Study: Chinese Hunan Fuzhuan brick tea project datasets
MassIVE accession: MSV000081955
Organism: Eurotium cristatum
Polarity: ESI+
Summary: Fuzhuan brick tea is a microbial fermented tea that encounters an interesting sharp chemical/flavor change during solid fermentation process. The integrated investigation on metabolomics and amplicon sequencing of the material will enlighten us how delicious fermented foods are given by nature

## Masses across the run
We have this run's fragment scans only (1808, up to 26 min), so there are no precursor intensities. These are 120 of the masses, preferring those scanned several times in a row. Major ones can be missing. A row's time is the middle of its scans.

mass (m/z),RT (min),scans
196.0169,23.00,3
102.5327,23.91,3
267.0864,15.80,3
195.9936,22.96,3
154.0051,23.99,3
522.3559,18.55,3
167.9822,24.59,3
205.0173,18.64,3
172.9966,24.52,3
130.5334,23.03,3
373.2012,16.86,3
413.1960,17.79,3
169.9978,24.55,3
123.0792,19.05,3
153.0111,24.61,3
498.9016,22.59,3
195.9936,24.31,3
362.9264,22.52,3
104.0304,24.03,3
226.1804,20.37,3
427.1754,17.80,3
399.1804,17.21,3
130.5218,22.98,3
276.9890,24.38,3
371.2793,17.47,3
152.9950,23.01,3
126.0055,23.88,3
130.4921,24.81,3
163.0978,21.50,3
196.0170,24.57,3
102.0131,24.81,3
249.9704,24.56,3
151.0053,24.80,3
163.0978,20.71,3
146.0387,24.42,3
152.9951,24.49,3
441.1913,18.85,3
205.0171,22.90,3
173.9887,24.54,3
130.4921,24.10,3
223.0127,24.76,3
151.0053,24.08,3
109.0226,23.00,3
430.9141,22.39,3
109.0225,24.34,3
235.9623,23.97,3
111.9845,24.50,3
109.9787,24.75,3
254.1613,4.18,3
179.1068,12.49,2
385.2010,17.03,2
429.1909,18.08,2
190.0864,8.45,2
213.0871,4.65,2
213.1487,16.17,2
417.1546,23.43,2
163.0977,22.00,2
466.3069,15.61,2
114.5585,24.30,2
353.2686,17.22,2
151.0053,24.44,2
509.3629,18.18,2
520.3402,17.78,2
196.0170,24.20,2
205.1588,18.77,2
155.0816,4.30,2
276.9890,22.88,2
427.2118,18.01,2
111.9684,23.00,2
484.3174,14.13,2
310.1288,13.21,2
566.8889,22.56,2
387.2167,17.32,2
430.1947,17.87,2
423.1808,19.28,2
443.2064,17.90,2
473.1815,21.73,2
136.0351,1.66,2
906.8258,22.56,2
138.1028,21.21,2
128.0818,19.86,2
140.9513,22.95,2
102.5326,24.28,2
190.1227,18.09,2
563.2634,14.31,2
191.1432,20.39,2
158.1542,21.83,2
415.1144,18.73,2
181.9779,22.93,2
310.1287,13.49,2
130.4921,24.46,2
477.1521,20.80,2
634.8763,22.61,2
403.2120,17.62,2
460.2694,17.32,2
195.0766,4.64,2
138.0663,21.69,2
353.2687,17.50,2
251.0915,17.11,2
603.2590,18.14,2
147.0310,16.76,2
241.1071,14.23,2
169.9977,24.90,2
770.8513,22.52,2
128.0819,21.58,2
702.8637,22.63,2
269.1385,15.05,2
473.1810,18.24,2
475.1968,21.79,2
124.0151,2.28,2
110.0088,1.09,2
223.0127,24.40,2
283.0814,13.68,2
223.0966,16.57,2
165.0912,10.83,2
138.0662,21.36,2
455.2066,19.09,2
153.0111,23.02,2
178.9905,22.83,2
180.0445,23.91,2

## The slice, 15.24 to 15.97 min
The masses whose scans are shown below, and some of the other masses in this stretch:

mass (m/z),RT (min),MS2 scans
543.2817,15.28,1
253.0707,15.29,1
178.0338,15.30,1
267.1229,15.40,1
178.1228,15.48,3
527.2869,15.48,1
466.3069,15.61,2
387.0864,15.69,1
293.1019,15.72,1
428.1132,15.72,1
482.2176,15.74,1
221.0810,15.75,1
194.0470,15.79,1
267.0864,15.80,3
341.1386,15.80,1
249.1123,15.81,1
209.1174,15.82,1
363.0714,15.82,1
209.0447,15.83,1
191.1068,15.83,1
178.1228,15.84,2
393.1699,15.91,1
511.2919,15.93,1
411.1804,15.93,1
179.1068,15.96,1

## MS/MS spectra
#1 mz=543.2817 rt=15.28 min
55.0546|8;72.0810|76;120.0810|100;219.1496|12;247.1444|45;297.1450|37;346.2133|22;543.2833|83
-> Ion C28H39N4O7+, likely [M+H]+ of C28H38N4O7; structure open. Class: Carboxylic acids and derivatives.
Ranked candidates for C28H38N4O7 [M+H]+: CC(C)C(NC(=O)C(N)Cc1ccccc1)C(=O)NC(C(=O)NC(Cc1ccc(O)c(O)c1)C(=O)O)C(C)C (in silico) (11%); not listed (89%)
Annotated peaks: 543.2833 C28H39N4O7+ precursor; 346.2133 C19H28N3O3+; 297.1450 C14H21N2O5+; 247.1444 C14H19N2O2+; 219.1496 C13H19N2O+; 120.0810 C8H10N+; 72.0810 C4H10N+; 55.0546 C4H7+

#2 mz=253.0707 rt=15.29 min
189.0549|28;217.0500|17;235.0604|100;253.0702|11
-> Ion C12H13O6+, likely [M+H]+ of C12H12O6; structure open.
Annotated peaks: 253.0702 C12H13O6+ precursor; 235.0604 C12H11O5+; 217.0500 C12H9O4+; 189.0549 C11H9O3+

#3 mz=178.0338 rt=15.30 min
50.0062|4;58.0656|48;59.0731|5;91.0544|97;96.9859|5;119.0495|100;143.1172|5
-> Best ion formula, uncertain: C9H8NOS+.
Annotated peaks: 119.0495 C8H7O+; 91.0544 C7H7+

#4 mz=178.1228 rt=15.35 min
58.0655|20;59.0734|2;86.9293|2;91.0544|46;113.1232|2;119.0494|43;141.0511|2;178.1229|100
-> Composition C11H16NO+; not identified further.
Ranked candidates for C11H16NO [M]+: (3-formylphenyl)methyl-trimethylazanium, C[N+](C)(C)Cc1cccc(C=O)c1 (27%); (2-formylphenyl)methyl-trimethylazanium, C[N+](C)(C)Cc1ccccc1C=O (27%); trimethyl(phenacyl)azanium, C[N+](C)(C)CC(=O)c1ccccc1 (16%); (4-formylphenyl)methyl-trimethylazanium, C[N+](C)(C)Cc1ccc(C=O)cc1 (4%); not listed (26%)
Annotated peaks: 178.1229 C11H16NO+ precursor; 119.0494 C8H7O+; 91.0544 C7H7+; 58.0655 C3H8N+

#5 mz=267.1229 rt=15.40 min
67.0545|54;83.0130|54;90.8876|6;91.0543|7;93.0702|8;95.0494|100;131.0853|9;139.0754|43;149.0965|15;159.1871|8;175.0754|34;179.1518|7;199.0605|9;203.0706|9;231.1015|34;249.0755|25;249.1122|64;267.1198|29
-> Composition C14H19O5+; not identified further.
Annotated peaks: 249.1122 C14H17O4+; 231.1015 C14H15O3+; 203.0706 C12H11O3+; 199.0605 C9H11O5+; 175.0754 C11H11O2+; 149.0965 C10H13O+; 139.0754 C8H11O2+; 131.0853 C10H11+; 95.0494 C6H7O+; 93.0702 C7H9+; 91.0543 C7H7+; 83.0130 C4H3O2+; 67.0545 C5H7+

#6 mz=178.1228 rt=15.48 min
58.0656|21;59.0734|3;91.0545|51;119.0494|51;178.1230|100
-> Composition C11H16NO+; not identified further. Class: Benzene and substituted derivatives.
Ranked candidates for C11H16NO [M]+: (3-formylphenyl)methyl-trimethylazanium, C[N+](C)(C)Cc1cccc(C=O)c1 (27%); (2-formylphenyl)methyl-trimethylazanium, C[N+](C)(C)Cc1ccccc1C=O (27%); trimethyl(phenacyl)azanium, C[N+](C)(C)CC(=O)c1ccccc1 (16%); (4-formylphenyl)methyl-trimethylazanium, C[N+](C)(C)Cc1ccc(C=O)cc1 (4%); not listed (26%)
Annotated peaks: 178.1230 C11H16NO+ precursor; 119.0494 C8H7O+; 91.0545 C7H7+; 58.0656 C3H8N+

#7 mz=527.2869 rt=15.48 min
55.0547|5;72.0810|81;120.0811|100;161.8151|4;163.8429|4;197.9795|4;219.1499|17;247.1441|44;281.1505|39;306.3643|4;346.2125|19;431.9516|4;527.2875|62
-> Tentatively Val-Phe-Val-Tyr, CC(C)C(N)C(=O)NC(Cc1ccccc1)C(=O)NC(C(=O)NC(Cc1ccc(O)cc1)C(=O)O)C(C)C or a related isomer (C28H38N4O6, [M+H]+).
Annotated peaks: 527.2875 C28H39N4O6+ precursor; 346.2125 C19H28N3O3+; 281.1505 C14H21N2O4+; 247.1441 C14H19N2O2+; 219.1499 C13H19N2O+; 120.0811 C8H10N+; 72.0810 C4H10N+; 55.0547 C4H7+

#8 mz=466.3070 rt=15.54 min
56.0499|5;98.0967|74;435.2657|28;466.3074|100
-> Ion C28H40N3O3+, likely [M+H]+ of C28H39N3O3; structure open.
Ranked candidates for C28H39N3O3 [M+H]+: Deoxycitrinadin B, CNC12CN3C(C)CCCC3CC1C(C)(C)C1(C2)C(=O)Nc2c(C(=O)C3OC3(C)C)cccc21 (39%); not listed (61%)
Annotated peaks: 466.3074 C28H40N3O3+ precursor; 435.2657 C27H35N2O3+; 98.0967 C6H12N+; 56.0499 C3H6N+

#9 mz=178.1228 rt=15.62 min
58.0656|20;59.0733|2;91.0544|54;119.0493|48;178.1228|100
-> Composition C11H16NO+; not identified further.
Ranked candidates for C11H16NO [M]+: (3-formylphenyl)methyl-trimethylazanium, C[N+](C)(C)Cc1cccc(C=O)c1 (27%); (2-formylphenyl)methyl-trimethylazanium, C[N+](C)(C)Cc1ccccc1C=O (27%); trimethyl(phenacyl)azanium, C[N+](C)(C)CC(=O)c1ccccc1 (16%); (4-formylphenyl)methyl-trimethylazanium, C[N+](C)(C)Cc1ccc(C=O)cc1 (4%); not listed (26%)
Annotated peaks: 178.1228 C11H16NO+ precursor; 119.0493 C8H7O+; 91.0544 C7H7+; 58.0656 C3H8N+

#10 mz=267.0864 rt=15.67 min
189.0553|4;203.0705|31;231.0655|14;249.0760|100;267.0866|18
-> Ion C13H15O6+, likely [M+H]+ of C13H14O6; structure open.
Annotated peaks: 267.0866 C13H15O6+ precursor; 249.0760 C13H13O5+; 231.0655 C13H11O4+; 203.0705 C12H11O3+; 189.0553 C11H9O3+

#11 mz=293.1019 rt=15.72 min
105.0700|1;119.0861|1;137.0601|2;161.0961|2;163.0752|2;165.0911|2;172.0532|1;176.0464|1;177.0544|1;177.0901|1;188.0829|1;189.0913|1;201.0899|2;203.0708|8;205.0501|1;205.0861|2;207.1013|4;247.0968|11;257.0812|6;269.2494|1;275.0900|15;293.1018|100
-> Ion C15H17O6+, likely [M+H]+ of C15H16O6; structure open.
Annotated peaks: 293.1018 C15H17O6+ precursor; 257.0812 C15H13O4+; 247.0968 C14H15O4+; 207.1013 C12H15O3+; 205.0861 C12H13O3+; 205.0501 C11H9O4+; 203.0708 C12H11O3+; 189.0913 C12H13O2+; 177.0544 C10H9O3+; 165.0911 C10H13O2+; 163.0752 C10H11O2+; 161.0961 C11H13O+; 137.0601 C8H9O2+; 119.0861 C9H11+; 105.0700 C8H9+

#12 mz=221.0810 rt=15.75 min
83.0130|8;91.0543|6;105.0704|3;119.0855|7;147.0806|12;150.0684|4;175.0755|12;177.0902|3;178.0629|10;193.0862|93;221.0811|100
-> Composition C12H13O4+; not identified further.
Annotated peaks: 221.0811 C12H13O4+ precursor; 193.0862 C11H13O3+; 178.0629 C10H10O3+•; 175.0755 C11H11O2+; 147.0806 C10H11O+; 119.0855 C9H11+; 91.0543 C7H7+; 83.0130 C4H3O2+

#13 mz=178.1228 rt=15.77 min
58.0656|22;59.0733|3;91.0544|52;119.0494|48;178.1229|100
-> Composition C11H16NO+; not identified further. Class: Benzene and substituted derivatives.
Ranked candidates for C11H16NO [M]+: (3-formylphenyl)methyl-trimethylazanium, C[N+](C)(C)Cc1cccc(C=O)c1 (27%); (2-formylphenyl)methyl-trimethylazanium, C[N+](C)(C)Cc1ccccc1C=O (27%); trimethyl(phenacyl)azanium, C[N+](C)(C)CC(=O)c1ccccc1 (16%); (4-formylphenyl)methyl-trimethylazanium, C[N+](C)(C)Cc1ccc(C=O)cc1 (4%); not listed (26%)
Annotated peaks: 178.1229 C11H16NO+ precursor; 119.0494 C8H7O+; 91.0544 C7H7+; 58.0656 C3H8N+

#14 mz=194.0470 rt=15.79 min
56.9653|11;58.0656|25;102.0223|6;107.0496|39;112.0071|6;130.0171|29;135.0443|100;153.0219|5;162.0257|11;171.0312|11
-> Small ions: 107.0496 C7H7O+, 58.0656 C3H8N+.

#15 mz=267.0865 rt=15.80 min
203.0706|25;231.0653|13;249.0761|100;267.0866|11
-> Ion C13H15O6+, likely [M+H]+ of C13H14O6; structure open.
Annotated peaks: 267.0866 C13H15O6+ precursor; 249.0761 C13H13O5+; 231.0653 C13H11O4+; 203.0706 C12H11O3+

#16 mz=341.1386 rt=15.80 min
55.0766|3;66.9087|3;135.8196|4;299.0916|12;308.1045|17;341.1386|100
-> Composition C20H21O5+; not identified further.
Annotated peaks: 341.1386 C20H21O5+ precursor; 308.1045 C19H16O4+•; 299.0916 C17H15O5+

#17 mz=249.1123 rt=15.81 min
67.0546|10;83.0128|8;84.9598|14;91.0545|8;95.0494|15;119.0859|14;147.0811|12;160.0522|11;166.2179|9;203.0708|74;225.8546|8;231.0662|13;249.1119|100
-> Composition C14H17O4+; not identified further.
Annotated peaks: 249.1119 C14H17O4+ precursor; 203.0708 C12H11O3+; 160.0522 C10H8O2+•; 147.0811 C10H11O+; 119.0859 C9H11+; 95.0494 C6H7O+; 91.0545 C7H7+; 83.0128 C4H3O2+; 67.0546 C5H7+

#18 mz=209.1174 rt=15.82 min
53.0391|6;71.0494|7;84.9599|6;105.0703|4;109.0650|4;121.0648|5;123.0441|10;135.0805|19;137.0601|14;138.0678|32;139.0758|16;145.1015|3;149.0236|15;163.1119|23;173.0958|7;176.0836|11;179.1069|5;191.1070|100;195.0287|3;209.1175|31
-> Ion C12H17O3+, likely [M+H]+ of C12H16O3; structure open.
Annotated peaks: 209.1175 C12H17O3+ precursor; 191.1070 C12H15O2+; 179.1069 C11H15O2+; 176.0836 C11H12O2+•; 173.0958 C12H13O+; 163.1119 C11H15O+; 139.0758 C8H11O2+; 138.0678 C8H10O2+•; 137.0601 C8H9O2+; 135.0805 C9H11O+; 123.0441 C7H7O2+; 121.0648 C8H9O+; 109.0650 C7H9O+; 71.0494 C4H7O+; 53.0391 C4H5+

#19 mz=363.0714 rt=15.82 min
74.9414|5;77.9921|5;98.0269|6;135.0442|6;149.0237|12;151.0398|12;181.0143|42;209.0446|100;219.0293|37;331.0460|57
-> Ion C17H15O9+, likely [M+H]+ of C17H14O9; structure open. Class: Benzene and substituted derivatives.
Ranked candidates for C17H14O9 [M+H]+: COC(=O)c1cc(O)cc(OC)c1C(=O)c1c(O)cc(C(=O)O)cc1O (in silico) (19%); not listed (81%)
Annotated peaks: 331.0460 C16H11O8+; 219.0293 C11H7O5+; 209.0446 C10H9O5+; 181.0143 C8H5O5+; 151.0398 C8H7O3+; 149.0237 C8H5O3+; 135.0442 C8H7O2+

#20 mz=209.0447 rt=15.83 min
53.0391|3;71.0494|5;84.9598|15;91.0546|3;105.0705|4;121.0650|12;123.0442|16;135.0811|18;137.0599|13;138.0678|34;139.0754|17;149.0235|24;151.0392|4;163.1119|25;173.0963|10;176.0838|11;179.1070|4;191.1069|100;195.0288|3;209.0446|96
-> Best ion formula, uncertain: C10H9O5+. The call may need more than this one scan. Some main peaks are unassigned, so the spectrum may be mixed.

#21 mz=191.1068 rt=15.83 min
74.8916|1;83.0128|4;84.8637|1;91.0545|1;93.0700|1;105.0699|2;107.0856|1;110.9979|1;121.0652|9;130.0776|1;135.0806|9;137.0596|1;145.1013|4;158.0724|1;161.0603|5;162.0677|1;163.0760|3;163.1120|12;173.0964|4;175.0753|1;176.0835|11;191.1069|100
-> Appears at about the same time as scan 18, and the two masses fit one molecule, C12H16O3, as [M+H]+ there and [M+H-H2O]+ here. So this ion is probably C12H15O2+.
Annotated peaks: 191.1069 C12H15O2+ precursor; 176.0835 C11H12O2+•; 175.0753 C11H11O2+; 173.0964 C12H13O+; 163.1120 C11H15O+; 163.0760 C10H11O2+; 162.0677 C10H10O2+•; 161.0603 C10H9O2+; 158.0724 C11H10O+•; 145.1013 C11H13+; 137.0596 C8H9O2+; 135.0806 C9H11O+; 121.0652 C8H9O+; 107.0856 C8H11+; 105.0699 C8H9+; 93.0700 C7H9+; 91.0545 C7H7+; 83.0128 C4H3O2+

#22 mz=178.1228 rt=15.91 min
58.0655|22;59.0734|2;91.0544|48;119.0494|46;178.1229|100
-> Composition C11H16NO+; not identified further. Class: Benzene and substituted derivatives.
Ranked candidates for C11H16NO [M]+: (3-formylphenyl)methyl-trimethylazanium, C[N+](C)(C)Cc1cccc(C=O)c1 (28%); (2-formylphenyl)methyl-trimethylazanium, C[N+](C)(C)Cc1ccccc1C=O (27%); trimethyl(phenacyl)azanium, C[N+](C)(C)CC(=O)c1ccccc1 (16%); (4-formylphenyl)methyl-trimethylazanium, C[N+](C)(C)Cc1ccc(C=O)cc1 (4%); not listed (25%)
Annotated peaks: 178.1229 C11H16NO+ precursor; 119.0494 C8H7O+; 91.0544 C7H7+; 58.0655 C3H8N+

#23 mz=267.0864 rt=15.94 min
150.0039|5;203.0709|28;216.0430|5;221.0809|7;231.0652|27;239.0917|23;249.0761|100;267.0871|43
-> Ion C13H15O6+, likely [M+H]+ of C13H14O6; structure open.
Annotated peaks: 267.0871 C13H15O6+ precursor; 249.0761 C13H13O5+; 239.0917 C12H15O5+; 231.0652 C13H11O4+; 221.0809 C12H13O4+; 203.0709 C12H11O3+

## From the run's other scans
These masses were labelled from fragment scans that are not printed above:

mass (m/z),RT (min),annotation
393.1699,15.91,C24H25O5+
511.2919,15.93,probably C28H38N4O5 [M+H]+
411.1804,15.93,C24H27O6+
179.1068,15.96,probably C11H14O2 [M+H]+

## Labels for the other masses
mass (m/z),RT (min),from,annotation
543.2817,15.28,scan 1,probably C28H38N4O7 [M+H]+
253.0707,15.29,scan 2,probably C12H12O6 [M+H]+
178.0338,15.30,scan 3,tentatively C9H8NOS+
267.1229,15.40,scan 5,C14H19O5+
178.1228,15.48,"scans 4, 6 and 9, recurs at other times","C11H16NO+ (perhaps background, or a peak's tail)"
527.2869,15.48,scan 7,"tentatively Val-Phe-Val-Tyr or an isomer, C28H38N4O6 [M+H]+"
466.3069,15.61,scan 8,probably C28H39N3O3 [M+H]+
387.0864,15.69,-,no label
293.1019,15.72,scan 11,probably C15H16O6 [M+H]+
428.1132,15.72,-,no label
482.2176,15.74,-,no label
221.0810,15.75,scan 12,C12H13O4+
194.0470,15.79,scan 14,no label
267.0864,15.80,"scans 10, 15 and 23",probably C13H14O6 [M+H]+
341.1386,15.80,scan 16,C20H21O5+
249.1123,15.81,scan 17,C14H17O4+
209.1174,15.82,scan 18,probably C12H16O3 [M+H]+
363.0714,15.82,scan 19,probably C17H14O9 [M+H]+
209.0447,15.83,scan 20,tentatively C10H9O5+ (the spectrum may be mixed)
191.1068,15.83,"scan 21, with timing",probably [M+H-H2O]+ of the molecule that gives 209.1174 (C12H16O3)
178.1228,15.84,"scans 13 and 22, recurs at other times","C11H16NO+ (perhaps background, or a peak's tail)"

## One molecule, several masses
- At 15.82 min, 2 masses probably come from one molecule, C12H16O3: 209.1174 [M+H]+ and 191.1068 [M+H-H2O]+.